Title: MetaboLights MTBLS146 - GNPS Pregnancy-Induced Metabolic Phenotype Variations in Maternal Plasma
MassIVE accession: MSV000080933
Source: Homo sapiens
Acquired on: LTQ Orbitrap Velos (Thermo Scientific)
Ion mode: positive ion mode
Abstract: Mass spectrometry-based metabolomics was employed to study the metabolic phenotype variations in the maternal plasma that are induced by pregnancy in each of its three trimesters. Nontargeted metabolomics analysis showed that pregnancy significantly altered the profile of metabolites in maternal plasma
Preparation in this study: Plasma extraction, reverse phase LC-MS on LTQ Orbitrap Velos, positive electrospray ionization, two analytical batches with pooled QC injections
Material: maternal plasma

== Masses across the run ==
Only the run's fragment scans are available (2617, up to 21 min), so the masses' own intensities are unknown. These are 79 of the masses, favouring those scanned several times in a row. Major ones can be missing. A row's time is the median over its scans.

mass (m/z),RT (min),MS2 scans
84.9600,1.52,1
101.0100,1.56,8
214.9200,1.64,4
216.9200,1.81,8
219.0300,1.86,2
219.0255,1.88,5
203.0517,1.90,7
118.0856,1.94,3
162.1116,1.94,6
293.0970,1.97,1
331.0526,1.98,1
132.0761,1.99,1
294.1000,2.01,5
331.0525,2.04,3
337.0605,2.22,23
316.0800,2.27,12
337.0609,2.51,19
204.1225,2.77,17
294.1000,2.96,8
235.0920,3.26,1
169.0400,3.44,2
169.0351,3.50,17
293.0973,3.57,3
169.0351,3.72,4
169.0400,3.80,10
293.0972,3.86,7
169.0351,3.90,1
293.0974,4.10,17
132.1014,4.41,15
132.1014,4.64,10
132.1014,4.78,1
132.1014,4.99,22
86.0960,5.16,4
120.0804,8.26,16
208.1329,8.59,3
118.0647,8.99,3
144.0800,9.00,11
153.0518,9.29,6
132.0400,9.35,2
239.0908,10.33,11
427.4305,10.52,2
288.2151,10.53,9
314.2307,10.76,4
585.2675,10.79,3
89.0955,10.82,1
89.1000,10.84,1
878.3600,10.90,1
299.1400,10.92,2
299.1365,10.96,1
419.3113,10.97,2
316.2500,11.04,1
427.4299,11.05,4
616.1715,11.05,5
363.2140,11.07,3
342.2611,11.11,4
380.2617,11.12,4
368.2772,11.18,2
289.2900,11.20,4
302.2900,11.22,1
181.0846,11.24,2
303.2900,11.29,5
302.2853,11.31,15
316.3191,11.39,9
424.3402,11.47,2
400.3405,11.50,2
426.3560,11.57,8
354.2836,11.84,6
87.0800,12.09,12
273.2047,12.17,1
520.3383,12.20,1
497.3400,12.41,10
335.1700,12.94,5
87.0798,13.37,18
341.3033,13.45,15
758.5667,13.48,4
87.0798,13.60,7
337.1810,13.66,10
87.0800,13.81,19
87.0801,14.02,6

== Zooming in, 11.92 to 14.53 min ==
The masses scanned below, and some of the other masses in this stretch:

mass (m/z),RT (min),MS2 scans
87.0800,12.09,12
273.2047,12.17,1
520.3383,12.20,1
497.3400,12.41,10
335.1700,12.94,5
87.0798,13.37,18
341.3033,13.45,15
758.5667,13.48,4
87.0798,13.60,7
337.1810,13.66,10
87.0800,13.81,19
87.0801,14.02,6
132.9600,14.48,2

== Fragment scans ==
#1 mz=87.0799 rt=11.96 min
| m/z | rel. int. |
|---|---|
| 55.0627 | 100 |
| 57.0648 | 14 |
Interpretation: Composition C5H11O+; not identified further. A better scan would help confirm this. Some main peaks are unassigned, so the spectrum may be mixed.

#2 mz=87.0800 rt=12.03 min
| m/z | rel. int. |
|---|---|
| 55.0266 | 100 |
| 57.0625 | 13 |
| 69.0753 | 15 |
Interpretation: Composition C5H11O+; not identified further. A better scan would help confirm this. Some main peaks are unassigned, so the spectrum may be mixed.

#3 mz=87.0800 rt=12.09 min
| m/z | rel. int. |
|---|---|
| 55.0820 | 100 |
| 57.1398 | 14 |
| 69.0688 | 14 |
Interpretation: Ion formula probably C5H11O+. A better scan would help confirm this. Some main peaks are unassigned, so the spectrum may be mixed.

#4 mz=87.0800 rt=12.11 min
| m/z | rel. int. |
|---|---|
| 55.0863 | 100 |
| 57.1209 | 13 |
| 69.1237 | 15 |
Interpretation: Ion formula probably C5H11O+. A better scan would help confirm this. Some main peaks are unassigned, so the spectrum may be mixed.

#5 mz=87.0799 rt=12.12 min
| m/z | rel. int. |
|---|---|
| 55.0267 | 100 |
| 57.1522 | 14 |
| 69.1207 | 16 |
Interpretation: Ion formula probably C5H11O+. A better scan would help confirm this. Some main peaks are unassigned, so the spectrum may be mixed.

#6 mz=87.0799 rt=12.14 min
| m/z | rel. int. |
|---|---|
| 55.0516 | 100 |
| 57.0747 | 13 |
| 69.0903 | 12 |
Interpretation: Composition C5H11O+; not identified further. A better scan would help confirm this. Some main peaks are unassigned, so the spectrum may be mixed.

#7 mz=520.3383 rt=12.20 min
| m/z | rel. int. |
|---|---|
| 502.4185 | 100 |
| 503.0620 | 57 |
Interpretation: Ion formula probably C26H51NO7P+. A better scan would help confirm this. Some main peaks are unassigned, so the spectrum may be mixed.

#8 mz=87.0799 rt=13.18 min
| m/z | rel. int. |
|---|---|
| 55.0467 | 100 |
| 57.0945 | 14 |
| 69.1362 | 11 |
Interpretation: Composition C5H11O+; not identified further. A better scan would help confirm this. Some main peaks are unassigned, so the spectrum may be mixed.

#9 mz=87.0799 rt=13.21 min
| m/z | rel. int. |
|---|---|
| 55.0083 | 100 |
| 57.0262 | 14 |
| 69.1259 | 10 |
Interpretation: Composition C5H11O+; not identified further. A better scan would help confirm this. Some main peaks are unassigned, so the spectrum may be mixed.

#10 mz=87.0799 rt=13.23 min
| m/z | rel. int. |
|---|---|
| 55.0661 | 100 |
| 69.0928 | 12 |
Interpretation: Composition C5H11O+; not identified further. A better scan would help confirm this. Some main peaks are unassigned, so the spectrum may be mixed.

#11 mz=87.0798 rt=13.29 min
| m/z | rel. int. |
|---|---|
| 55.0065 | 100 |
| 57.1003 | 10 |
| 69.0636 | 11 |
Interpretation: Composition C5H11O+; not identified further. A better scan would help confirm this. Some main peaks are unassigned, so the spectrum may be mixed.

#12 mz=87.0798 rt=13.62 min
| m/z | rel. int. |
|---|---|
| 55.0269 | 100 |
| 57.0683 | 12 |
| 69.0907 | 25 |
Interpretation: Ion formula probably C5H11O+. A better scan would help confirm this. Some main peaks are unassigned, so the spectrum may be mixed.

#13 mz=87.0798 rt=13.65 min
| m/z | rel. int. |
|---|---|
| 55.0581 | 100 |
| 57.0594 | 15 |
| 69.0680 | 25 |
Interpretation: Ion C5H11O+, likely [M+H]+ of C5H10O; structure open. Some main peaks are unassigned, so the spectrum may be mixed.

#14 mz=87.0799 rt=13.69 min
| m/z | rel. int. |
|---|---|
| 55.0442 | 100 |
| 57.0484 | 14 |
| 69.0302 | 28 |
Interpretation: Composition C5H11O+; not identified further. A better scan would help confirm this. Some main peaks are unassigned, so the spectrum may be mixed.

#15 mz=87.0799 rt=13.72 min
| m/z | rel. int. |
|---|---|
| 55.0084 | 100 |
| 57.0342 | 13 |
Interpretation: Ion formula probably C5H11O+. A better scan would help confirm this. Some main peaks are unassigned, so the spectrum may be mixed.

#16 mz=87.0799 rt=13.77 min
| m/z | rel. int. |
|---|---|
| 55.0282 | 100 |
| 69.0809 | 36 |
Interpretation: Ion formula probably C5H11O+. A better scan would help confirm this. Some main peaks are unassigned, so the spectrum may be mixed.

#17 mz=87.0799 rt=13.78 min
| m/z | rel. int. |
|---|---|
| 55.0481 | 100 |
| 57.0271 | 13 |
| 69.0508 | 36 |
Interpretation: Composition C5H11O+; not identified further. A better scan would help confirm this. Some main peaks are unassigned, so the spectrum may be mixed.

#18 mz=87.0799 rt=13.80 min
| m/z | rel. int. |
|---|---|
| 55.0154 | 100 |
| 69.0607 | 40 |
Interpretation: Composition C5H11O+; not identified further. A better scan would help confirm this. Some main peaks are unassigned, so the spectrum may be mixed.

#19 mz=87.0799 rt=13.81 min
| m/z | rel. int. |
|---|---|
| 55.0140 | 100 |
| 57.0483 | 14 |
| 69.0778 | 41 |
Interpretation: Ion formula probably C5H11O+. A better scan would help confirm this. Some main peaks are unassigned, so the spectrum may be mixed.

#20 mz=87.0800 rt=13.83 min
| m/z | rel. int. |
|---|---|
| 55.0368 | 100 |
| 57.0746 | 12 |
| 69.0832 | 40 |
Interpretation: Composition C5H11O+; not identified further. A better scan would help confirm this. Some main peaks are unassigned, so the spectrum may be mixed.

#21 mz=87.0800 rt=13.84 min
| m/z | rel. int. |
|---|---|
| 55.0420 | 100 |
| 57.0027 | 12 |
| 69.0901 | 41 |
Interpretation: Composition C5H11O+; not identified further. A better scan would help confirm this. Some main peaks are unassigned, so the spectrum may be mixed.

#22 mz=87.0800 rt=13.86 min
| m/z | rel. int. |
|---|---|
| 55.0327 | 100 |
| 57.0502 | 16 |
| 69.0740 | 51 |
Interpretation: Composition C5H11O+; not identified further. A better scan would help confirm this. Some main peaks are unassigned, so the spectrum may be mixed.

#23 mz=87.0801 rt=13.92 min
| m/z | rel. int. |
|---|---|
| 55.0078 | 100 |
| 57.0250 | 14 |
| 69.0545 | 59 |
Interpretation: Ion formula probably C5H11O+. A better scan would help confirm this. Some main peaks are unassigned, so the spectrum may be mixed.

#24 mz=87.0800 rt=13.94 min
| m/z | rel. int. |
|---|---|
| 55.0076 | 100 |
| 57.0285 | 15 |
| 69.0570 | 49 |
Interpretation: Ion formula probably C5H11O+. A better scan would help confirm this. Some main peaks are unassigned, so the spectrum may be mixed.

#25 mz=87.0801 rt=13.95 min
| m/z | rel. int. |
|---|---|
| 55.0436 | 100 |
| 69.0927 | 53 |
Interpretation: Composition C5H11O+; not identified further. A better scan would help confirm this. Some main peaks are unassigned, so the spectrum may be mixed.

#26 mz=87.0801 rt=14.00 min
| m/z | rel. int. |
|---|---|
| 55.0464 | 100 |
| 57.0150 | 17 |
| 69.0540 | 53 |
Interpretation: Composition C5H11O+; not identified further. A better scan would help confirm this. Some main peaks are unassigned, so the spectrum may be mixed.

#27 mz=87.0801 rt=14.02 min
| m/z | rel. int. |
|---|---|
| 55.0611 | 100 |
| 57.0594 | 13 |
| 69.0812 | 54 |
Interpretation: Ion formula probably C5H11O+. A better scan would help confirm this. Some main peaks are unassigned, so the spectrum may be mixed.

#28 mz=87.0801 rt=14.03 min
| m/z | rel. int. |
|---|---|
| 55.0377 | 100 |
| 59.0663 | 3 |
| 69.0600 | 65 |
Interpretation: Ion formula probably C5H11O+. A better scan would help confirm this. Some main peaks are unassigned, so the spectrum may be mixed.

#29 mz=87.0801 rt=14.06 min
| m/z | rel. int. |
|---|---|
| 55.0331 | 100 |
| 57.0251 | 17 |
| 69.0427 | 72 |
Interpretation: Ion formula probably C5H11O+. A better scan would help confirm this. Some main peaks are unassigned, so the spectrum may be mixed.

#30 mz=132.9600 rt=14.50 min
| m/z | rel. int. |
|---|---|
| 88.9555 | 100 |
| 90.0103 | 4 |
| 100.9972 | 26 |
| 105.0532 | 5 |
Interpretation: Likely inorganic or metal-containing ion. A better scan would help confirm this.

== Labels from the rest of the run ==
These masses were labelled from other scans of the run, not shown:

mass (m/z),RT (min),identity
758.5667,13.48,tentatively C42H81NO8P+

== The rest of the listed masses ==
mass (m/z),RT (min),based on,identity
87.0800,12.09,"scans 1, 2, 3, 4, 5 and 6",probably C5H11O+ (the spectrum may be mixed)
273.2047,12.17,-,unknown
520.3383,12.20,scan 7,tentatively C26H51NO7P+ (the spectrum may be mixed)
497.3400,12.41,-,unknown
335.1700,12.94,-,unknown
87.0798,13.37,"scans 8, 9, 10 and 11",probably C5H11O+ (the spectrum may be mixed)
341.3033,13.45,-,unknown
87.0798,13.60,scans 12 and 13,probably C5H10O [M+H]+ (the spectrum may be mixed)
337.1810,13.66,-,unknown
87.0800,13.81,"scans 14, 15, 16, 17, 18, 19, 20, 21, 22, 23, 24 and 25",probably C5H11O+ (the spectrum may be mixed)
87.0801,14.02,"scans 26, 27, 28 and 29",probably C5H11O+ (the spectrum may be mixed)
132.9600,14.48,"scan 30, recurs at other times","probably an inorganic or metal-containing ion (perhaps background, or a peak's tail)"